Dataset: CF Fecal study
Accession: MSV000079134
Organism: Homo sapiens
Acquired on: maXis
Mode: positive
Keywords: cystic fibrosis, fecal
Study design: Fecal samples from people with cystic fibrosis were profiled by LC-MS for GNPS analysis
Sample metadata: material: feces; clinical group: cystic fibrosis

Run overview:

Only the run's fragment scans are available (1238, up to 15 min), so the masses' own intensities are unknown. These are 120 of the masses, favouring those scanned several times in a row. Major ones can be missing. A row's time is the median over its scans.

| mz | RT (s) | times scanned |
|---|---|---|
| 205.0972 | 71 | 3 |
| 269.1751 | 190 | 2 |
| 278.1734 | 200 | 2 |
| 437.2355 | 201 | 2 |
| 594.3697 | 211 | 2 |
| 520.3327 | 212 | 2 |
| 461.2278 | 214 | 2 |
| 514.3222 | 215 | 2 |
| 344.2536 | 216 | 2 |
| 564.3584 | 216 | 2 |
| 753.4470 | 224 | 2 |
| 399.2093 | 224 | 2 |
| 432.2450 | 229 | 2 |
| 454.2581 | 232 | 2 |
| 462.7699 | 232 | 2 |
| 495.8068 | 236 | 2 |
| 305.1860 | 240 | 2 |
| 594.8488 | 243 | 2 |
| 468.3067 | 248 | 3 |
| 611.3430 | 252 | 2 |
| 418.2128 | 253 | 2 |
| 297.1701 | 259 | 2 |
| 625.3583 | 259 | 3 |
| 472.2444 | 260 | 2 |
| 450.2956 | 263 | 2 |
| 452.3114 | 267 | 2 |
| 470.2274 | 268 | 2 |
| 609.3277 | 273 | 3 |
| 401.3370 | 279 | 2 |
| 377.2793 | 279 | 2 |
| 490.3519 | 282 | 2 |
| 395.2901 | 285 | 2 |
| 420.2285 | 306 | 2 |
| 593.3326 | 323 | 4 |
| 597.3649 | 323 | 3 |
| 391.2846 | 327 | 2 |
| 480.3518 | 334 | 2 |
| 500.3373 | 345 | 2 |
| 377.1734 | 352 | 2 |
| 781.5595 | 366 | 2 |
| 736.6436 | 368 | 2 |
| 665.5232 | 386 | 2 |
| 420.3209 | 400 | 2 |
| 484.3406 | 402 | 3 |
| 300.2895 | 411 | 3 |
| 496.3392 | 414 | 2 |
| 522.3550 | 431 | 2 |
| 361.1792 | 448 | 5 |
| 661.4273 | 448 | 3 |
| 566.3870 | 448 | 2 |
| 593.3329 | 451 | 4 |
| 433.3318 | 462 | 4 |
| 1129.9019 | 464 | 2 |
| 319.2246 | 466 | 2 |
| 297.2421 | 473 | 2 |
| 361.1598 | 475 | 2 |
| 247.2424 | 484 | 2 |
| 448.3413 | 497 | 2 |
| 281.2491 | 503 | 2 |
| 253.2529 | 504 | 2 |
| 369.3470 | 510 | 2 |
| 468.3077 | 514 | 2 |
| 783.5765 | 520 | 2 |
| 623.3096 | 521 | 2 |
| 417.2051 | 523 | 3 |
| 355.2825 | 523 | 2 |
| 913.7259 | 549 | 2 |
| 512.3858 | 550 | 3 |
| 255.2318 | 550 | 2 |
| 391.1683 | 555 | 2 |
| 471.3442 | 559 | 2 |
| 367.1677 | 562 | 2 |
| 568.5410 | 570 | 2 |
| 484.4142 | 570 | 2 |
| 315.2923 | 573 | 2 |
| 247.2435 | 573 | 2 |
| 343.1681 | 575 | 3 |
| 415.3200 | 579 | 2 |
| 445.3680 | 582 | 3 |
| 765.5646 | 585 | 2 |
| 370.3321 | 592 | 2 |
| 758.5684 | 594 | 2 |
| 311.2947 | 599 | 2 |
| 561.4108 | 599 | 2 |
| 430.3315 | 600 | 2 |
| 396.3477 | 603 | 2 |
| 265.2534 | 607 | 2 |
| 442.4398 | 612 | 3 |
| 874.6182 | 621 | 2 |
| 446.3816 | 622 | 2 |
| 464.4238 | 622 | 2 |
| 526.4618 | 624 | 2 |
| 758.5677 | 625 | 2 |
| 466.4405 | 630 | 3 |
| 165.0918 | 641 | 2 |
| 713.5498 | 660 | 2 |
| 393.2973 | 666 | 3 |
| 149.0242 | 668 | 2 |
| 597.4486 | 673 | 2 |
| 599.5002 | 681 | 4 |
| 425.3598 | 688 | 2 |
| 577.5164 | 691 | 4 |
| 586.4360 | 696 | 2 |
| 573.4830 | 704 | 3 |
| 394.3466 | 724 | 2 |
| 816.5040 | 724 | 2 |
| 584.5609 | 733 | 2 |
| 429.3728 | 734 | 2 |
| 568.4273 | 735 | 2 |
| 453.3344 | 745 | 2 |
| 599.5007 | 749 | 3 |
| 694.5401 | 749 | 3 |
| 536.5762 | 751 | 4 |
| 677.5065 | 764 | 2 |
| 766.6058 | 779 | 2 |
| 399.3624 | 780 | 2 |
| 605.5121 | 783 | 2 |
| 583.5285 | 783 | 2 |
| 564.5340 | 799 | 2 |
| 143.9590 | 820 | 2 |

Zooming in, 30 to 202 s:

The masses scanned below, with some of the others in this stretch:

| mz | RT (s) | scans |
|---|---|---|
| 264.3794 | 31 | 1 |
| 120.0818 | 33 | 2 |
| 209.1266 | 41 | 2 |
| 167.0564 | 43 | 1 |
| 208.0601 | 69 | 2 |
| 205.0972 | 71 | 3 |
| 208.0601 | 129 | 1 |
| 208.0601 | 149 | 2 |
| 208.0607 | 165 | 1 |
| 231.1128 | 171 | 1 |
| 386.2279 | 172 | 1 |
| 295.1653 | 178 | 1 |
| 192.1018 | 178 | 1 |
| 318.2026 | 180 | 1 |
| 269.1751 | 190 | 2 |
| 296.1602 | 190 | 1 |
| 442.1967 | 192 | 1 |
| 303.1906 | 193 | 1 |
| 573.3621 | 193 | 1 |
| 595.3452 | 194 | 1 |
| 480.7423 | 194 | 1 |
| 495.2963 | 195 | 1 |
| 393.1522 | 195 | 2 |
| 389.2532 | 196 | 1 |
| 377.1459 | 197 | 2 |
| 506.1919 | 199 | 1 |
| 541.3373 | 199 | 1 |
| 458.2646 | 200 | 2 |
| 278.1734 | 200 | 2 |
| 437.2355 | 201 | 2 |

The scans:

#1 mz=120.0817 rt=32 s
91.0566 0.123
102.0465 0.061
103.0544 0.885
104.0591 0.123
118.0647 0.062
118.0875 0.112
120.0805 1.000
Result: Ion formula C8H10N+; adduct and structure open.
Peaks: 120.0805 C8H10N+ precursor | 103.0544 C8H7+ (loss of NH3)

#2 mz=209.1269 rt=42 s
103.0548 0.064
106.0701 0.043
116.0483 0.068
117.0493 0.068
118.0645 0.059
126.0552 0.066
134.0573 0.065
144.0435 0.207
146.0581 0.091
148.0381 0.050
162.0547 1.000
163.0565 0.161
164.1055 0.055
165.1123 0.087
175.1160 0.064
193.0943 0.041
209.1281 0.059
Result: By mass alone: 126.0552 C6H8NO2+, 118.0645 C8H8N+. No formula scored well. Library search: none.

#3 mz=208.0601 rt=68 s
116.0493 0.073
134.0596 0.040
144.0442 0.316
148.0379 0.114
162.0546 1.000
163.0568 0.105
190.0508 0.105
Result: Ion C10H10NO4+, likely [M+H]+ of C10H9NO4; structure open. Likely class: Indoles and derivatives.
Peaks: 190.0508 C10H8NO3+ (loss of H2O) | 162.0546 C9H8NO2+ (loss of CH2O2) | 144.0442 C9H6NO+ (loss of CH2O2 + H2O) | 134.0596 C8H8NO+ (loss of C2H2O3) | 116.0493 C8H6N+ (loss of C2H4O4)
Possible structures for C10H9NO4 [M+H]+ (probability): 2-(7-hydroxy-2-oxo-1,3-dihydroindol-3-yl)acetic acid, O=C(O)CC1C(=O)Nc2c(O)cccc21 0.14 | 2-(6-hydroxy-2-oxo-1,3-dihydroindol-3-yl)acetic acid, O=C(O)CC1C(=O)Nc2cc(O)ccc21 0.05 | 2-(5-hydroxy-2-oxo-1,3-dihydroindol-3-yl)acetic acid, O=C(O)CC1C(=O)Nc2ccc(O)cc21 (in silico) 0.03 | something else 0.78

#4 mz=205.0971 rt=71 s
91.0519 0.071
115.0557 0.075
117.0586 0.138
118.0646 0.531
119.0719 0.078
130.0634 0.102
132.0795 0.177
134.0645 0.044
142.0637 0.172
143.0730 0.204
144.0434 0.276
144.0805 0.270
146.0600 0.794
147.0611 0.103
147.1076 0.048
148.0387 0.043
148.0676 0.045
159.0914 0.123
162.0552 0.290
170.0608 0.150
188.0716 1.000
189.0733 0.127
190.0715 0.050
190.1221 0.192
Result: Ion formula C11H13N2O2+; adduct and structure open. Likely class: Indoles and derivatives. A better scan would help confirm this.
Peaks: 170.0608 C11H8NO+ (loss of H2O + NH3) | 162.0552 C9H8NO2+ (loss of C2H5N) | 159.0914 C10H11N2+ (loss of CH2O2) | 148.0387 C8H6NO2+ (loss of C3H7N) | 146.0600 C9H8NO+ (loss of C2H5NO) | 144.0805 C10H10N+ (loss of CH3NO2) | 144.0434 C9H6NO+ (loss of C2H7NO) | 143.0730 C10H9N+• | 118.0646 C8H8N+ (loss of C3H5NO2)

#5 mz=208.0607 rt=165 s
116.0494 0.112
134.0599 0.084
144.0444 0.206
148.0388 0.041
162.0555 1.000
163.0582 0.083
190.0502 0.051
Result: Ion C10H10NO4+, likely [M+H]+ of C10H9NO4; structure open. Likely class: Indoles and derivatives.
Peaks: 190.0502 C10H8NO3+ (loss of H2O) | 162.0555 C9H8NO2+ (loss of CH2O2) | 148.0388 C8H6NO2+ (loss of C2H4O2) | 144.0444 C9H6NO+ (loss of CH2O2 + H2O) | 134.0599 C8H8NO+ (loss of C2H2O3) | 116.0494 C8H6N+ (loss of C2H4O4)
Possible structures for C10H9NO4 [M+H]+ (probability): 2-(7-hydroxy-2-oxo-1,3-dihydroindol-3-yl)acetic acid, O=C(O)CC1C(=O)Nc2c(O)cccc21 0.14 | 2-(6-hydroxy-2-oxo-1,3-dihydroindol-3-yl)acetic acid, O=C(O)CC1C(=O)Nc2cc(O)ccc21 0.05 | 2-(5-hydroxy-2-oxo-1,3-dihydroindol-3-yl)acetic acid, O=C(O)CC1C(=O)Nc2ccc(O)cc21 (in silico) 0.03 | something else 0.78

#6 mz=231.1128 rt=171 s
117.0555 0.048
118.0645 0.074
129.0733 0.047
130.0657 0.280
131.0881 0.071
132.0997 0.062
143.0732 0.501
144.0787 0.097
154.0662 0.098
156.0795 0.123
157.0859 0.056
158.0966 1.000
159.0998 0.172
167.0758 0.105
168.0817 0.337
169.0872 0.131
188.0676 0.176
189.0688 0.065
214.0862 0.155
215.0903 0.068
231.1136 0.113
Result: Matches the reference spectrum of Tetrahydroharman-3-carboxylic acid. Formula C13H14N2O2, ion [M+H]+, structure CC1NC(C(=O)O)Cc2c1[nH]c1ccccc21. Belongs to Harmala alkaloids.
Peaks: 231.1136 C13H15N2O2+ precursor | 214.0862 C13H12NO2+ (loss of NH3) | 158.0966 C11H12N+ (loss of C2H3NO2) | 143.0732 C10H9N+• | 130.0657 C9H8N+ indolylmethyl (quinolinium) | 118.0645 C8H8N+ (loss of C5H7NO2)

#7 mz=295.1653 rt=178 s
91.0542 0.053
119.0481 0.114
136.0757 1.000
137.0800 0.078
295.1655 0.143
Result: Neutral formula C15H22N2O4 ([M+H]+); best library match H-Tyr-Leu-OH, SMILES CC(C)CC(NC(=O)C(N)Cc1ccc(O)cc1)C(=O)O. The isomer H-Tyr-Ile-OH (CCC(C)C(NC(=O)C(N)Cc1ccc(O)cc1)C(=O)O) fits about as well. Belongs to Organic acids and derivatives > Carboxylic acids and derivatives.
Peaks: 295.1655 C15H23N2O4+ precursor | 136.0757 C8H10NO+ (loss of C7H13NO3) | 119.0481 C8H7O+ (loss of C7H16N2O3) | 91.0542 C7H7+

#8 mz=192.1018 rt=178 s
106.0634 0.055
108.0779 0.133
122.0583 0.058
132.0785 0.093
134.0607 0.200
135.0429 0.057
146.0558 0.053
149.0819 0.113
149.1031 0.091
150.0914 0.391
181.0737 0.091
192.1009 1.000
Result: Ion formula C11H14NO2+; adduct and structure open. A better scan would help confirm this.

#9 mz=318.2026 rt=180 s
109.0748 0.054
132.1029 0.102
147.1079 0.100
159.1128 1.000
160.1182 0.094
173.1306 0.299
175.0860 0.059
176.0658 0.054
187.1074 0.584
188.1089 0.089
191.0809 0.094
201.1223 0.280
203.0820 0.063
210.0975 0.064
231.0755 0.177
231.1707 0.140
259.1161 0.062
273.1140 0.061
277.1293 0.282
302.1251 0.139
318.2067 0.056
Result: Ion C14H28N3O5+, likely [M+H]+ of C14H27N3O5; structure open. A better scan would help confirm this.
Peaks: 231.1707 C11H23N2O3+ (loss of C3H5NO2) | 201.1223 C9H17N2O3+ (loss of C5H11NO2) | 187.1074 C8H15N2O3+ (loss of C6H13NO2) | 176.0658 C5H10N3O4+ (loss of C9H18O) | 159.1128 C7H15N2O2+ (loss of C7H13NO3)
Possible structures for C14H27N3O5 [M+H]+ (probability): Val-Ser-Ile, CCC(C)C(NC(=O)C(CO)NC(=O)C(N)C(C)C)C(=O)O 0.05 | Ser-Val-Ile, CCC(C)C(NC(=O)C(NC(=O)C(N)CO)C(C)C)C(=O)O 0.04 | Ser-Val-Leu, CC(C)CC(NC(=O)C(NC(=O)C(N)CO)C(C)C)C(=O)O 0.03 | something else 0.88

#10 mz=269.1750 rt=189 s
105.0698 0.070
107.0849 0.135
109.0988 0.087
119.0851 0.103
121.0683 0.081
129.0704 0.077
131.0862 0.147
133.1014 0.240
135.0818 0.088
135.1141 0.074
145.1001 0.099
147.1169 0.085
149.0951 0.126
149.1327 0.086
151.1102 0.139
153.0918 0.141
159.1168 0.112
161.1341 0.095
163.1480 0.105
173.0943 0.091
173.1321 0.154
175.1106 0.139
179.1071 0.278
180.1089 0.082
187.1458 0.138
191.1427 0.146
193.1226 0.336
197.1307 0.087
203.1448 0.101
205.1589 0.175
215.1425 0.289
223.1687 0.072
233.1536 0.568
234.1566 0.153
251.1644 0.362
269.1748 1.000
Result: Ion formula C15H25O4+; adduct and structure open.
Peaks: 269.1748 C15H25O4+ precursor | 251.1644 C15H23O3+ (loss of H2O) | 233.1536 C15H21O2+ (loss of 2 H2O) | 223.1687 C14H23O2+ (loss of CH2O2) | 215.1425 C15H19O+ (loss of 3 H2O) | 205.1589 C14H21O+ (loss of CH2O2 + H2O) | 193.1226 C12H17O2+ (loss of C3H8O2) | 191.1427 C13H19O+ (loss of C2H6O3) | 179.1071 C11H15O2+ (loss of C4H10O2) | 175.1106 C12H15O+ | 173.1321 C13H17+ | 163.1480 C12H19+ (loss of C3H6O4) | 159.1168 C12H15+ | 153.0918 C9H13O2+ (loss of C6H12O2) | 149.1327 C11H17+ (loss of C4H8O4) | 149.0951 C10H13O+ (loss of C5H12O3) | 147.1169 C11H15+ (loss of C4H10O4) | 145.1001 C11H13+ | 133.1014 C10H13+ (loss of C5H12O4) | 131.0862 C10H11+ | 129.0704 C10H9+ | 119.0851 C9H11+ (loss of C6H14O4) | 107.0849 C8H11+ (loss of C7H14O4) | 105.0698 C8H9+ (loss of C7H16O4)

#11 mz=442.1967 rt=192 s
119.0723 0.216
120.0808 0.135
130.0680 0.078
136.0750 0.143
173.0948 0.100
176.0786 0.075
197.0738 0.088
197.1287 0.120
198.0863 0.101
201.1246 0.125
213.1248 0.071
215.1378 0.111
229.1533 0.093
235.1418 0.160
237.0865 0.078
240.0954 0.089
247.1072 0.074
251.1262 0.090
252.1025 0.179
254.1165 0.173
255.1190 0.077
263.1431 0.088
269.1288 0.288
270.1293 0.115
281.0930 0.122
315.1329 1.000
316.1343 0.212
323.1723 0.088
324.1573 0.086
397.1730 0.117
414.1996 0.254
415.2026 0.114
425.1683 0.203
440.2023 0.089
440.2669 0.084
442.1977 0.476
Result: Losses from the precursor: NH3 to 425.1683. Candidate ion formulas, none certain: C23H28N3O6+, score 0.89. Top candidate: [M+H]+ of C23H27N3O6. If C23H28N3O6+: assigned ions: 425.1683 C23H25N2O6+, 414.1996 C22H28N3O5+, 315.1329 C17H19N2O4+, 281.0930 C16H13N2O3+, 269.1288 C16H17N2O2+, 263.1431 C19H19O+, 254.1165 C16H16NO2+, 252.1025 C16H14NO2+, 247.1072 C13H15N2O3+, 237.0865 C11H13N2O4+, 229.1533 C11H21N2O3+, 215.1378 C10H19N2O3+, 198.0863 C8H12N3O3+, 197.1287 C10H17N2O2+, 136.0750 C8H10NO+, 120.0808 C8H10N+. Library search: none.

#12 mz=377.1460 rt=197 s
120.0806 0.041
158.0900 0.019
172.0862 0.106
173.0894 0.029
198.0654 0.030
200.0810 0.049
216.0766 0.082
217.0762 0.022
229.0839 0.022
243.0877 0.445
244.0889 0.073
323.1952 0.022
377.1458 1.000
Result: Best structure, with high confidence: Riboflavin, Cc1cc2nc3c(=O)[nH]c(=O)nc-3n(CC(O)C(O)C(O)CO)c2cc1C (C17H20N4O6, [M+H]+). Likely class: Pteridines and derivatives.
Peaks: 377.1458 C17H21N4O6+ precursor | 243.0877 C12H11N4O2+ (piece *n1c2nc(=O)[nH]c(=O)c-2nc2cc(C)c(C)cc21) | 217.0762 C15H9N2+ | 216.0766 C11H10N3O2+ (loss of C6H11NO4) | 200.0810 C11H10N3O+ (loss of C6H11NO5) | 198.0654 C11H8N3O+ (loss of C6H13NO5) | 172.0862 C10H10N3+ | 120.0806 C8H10N+
Possible structures for C17H20N4O6 [M+H]+ (probability): Riboflavin, Cc1cc2nc3c(=O)[nH]c(=O)nc-3n(CC(O)C(O)C(O)CO)c2cc1C 0.90 | something else 0.10

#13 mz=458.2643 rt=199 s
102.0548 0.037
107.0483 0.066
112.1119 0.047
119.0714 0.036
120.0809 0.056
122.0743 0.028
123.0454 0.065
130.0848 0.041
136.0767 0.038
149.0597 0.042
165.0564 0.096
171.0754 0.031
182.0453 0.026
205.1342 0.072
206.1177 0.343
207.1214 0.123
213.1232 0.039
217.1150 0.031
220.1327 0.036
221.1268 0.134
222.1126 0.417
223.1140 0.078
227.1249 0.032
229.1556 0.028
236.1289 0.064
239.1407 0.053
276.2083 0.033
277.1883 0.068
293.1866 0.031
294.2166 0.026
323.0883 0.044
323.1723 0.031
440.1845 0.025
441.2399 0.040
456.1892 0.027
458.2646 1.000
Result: Ion C25H36N3O5+, likely [M+H]+ of C25H35N3O5; structure open. Likely class: Phenols.
Peaks: 458.2646 C25H36N3O5+ precursor | 441.2399 C25H33N2O5+ (loss of NH3) | 294.2166 C16H28N3O2+ (loss of C9H8O3) | 293.1866 C16H25N2O3+ (loss of C9H11NO2) | 239.1407 C15H17N3+• | 236.1289 C13H18NO3+ | 229.1556 C11H21N2O3+ | 222.1126 C12H16NO3+ | 220.1327 C13H18NO2+ | 213.1232 C10H17N2O3+ | 206.1177 C12H16NO2+ | 205.1342 C12H17N2O+ | 182.0453 C8H8NO4+ | 171.0754 C7H11N2O3+ | 165.0564 C12H7N+• | 149.0597 C9H9O2+ | 120.0809 C8H10N+ | 112.1119 C7H14N+ | 107.0483 C7H7O+ | 102.0548 C4H8NO2+

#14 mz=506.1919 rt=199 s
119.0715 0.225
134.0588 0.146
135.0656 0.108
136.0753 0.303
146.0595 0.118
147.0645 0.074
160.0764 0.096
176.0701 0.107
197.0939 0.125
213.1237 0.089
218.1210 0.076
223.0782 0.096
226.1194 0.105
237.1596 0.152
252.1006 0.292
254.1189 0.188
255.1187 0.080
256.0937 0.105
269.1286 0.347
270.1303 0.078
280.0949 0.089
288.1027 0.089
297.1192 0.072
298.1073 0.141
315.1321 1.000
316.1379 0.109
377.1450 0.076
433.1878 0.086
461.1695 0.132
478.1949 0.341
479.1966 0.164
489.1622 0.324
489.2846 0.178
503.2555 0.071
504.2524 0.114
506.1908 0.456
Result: Ion C27H28N3O7+, likely [M+H]+ of C27H27N3O7; structure open. A better scan would help confirm this.
Peaks: 506.1908 C27H28N3O7+ precursor | 478.1949 C26H28N3O6+ (loss of CO) | 461.1695 C26H25N2O6+ (loss of CH3NO) | 315.1321 C17H19N2O4+ (loss of C10H9NO3) | 298.1073 C17H16NO4+ | 288.1027 C19H14NO2+ | 269.1286 C16H17N2O2+ | 254.1189 C16H16NO2+ | 252.1006 C16H14NO2+ | 237.1596 C13H21N2O2+ | 226.1194 C10H16N3O3+ | 213.1237 C10H17N2O3+ | 197.0939 C12H11N3+• | 176.0701 C10H10NO2+ | 160.0764 C10H10NO+ | 147.0645 C6H11O4+ | 146.0595 C9H8NO+ | 136.0753 C8H10NO+ | 135.0656 C5H11O4+
Possible structures for C27H27N3O7 [M+H]+ (probability): NC1Cc2ccc(O)c(c2)Oc2ccc(cc2)CC(C(=O)O)NC(=O)C(Cc2ccc(O)cc2)NC1=O (in silico) 0.12 | something else 0.88

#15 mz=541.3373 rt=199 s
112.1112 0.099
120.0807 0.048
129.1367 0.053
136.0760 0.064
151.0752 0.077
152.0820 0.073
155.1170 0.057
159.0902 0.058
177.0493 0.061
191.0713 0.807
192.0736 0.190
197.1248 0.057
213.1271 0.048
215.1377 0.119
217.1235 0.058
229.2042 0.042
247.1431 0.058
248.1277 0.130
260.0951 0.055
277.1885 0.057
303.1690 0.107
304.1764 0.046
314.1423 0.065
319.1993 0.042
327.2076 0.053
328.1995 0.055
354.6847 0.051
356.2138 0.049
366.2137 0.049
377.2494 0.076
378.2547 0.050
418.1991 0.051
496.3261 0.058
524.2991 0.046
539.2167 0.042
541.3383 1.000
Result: Tentative composition C30H45N4O5+. A better scan would help confirm this.

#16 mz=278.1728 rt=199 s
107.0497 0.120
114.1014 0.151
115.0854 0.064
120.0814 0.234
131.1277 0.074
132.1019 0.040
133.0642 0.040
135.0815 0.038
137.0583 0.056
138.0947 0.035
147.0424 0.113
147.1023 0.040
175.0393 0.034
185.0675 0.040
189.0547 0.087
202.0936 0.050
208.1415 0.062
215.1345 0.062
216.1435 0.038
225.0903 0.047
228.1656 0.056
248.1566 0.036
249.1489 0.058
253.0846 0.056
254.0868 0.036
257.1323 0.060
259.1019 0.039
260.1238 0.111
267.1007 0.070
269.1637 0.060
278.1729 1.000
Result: By mass alone: 147.1023 C7H15O3+, 132.1019 C6H14NO2+. No formula scored well. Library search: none.

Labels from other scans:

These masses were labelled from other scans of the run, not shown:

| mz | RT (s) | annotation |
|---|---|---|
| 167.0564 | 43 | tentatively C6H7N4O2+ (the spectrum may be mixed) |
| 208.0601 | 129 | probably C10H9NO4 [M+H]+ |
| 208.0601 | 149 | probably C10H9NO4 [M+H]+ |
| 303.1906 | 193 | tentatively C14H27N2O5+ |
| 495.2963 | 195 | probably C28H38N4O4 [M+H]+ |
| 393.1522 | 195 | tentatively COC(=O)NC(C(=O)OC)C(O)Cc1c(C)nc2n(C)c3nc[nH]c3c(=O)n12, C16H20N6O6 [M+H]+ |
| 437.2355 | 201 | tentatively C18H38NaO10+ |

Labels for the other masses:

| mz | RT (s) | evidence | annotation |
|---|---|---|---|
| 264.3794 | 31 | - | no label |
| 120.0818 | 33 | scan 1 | C8H10N+ |
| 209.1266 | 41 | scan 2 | no label |
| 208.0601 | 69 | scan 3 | probably C10H9NO4 [M+H]+ |
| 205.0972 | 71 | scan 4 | probably C11H13N2O2+ |
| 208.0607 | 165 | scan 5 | probably C10H9NO4 [M+H]+ |
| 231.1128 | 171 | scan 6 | putatively Tetrahydroharman-3-carboxylic acid, C13H14N2O2 [M+H]+ |
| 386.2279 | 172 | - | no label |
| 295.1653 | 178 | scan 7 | putatively H-Tyr-Leu-OH or an isomer, C15H22N2O4 [M+H]+ |
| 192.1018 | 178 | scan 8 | probably C11H14NO2+ |
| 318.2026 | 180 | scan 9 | probably C14H27N3O5 [M+H]+ |
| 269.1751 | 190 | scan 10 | C15H25O4+ |
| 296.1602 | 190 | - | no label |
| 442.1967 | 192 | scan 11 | no label |
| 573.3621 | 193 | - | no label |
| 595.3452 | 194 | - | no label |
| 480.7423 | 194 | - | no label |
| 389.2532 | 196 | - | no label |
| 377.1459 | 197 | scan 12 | Riboflavin, C17H20N4O6 [M+H]+ |
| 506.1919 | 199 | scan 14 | probably C27H27N3O7 [M+H]+ |
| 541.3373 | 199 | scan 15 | tentatively C30H45N4O5+ |
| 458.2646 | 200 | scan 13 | probably C25H35N3O5 [M+H]+ |
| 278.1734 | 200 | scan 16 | no label |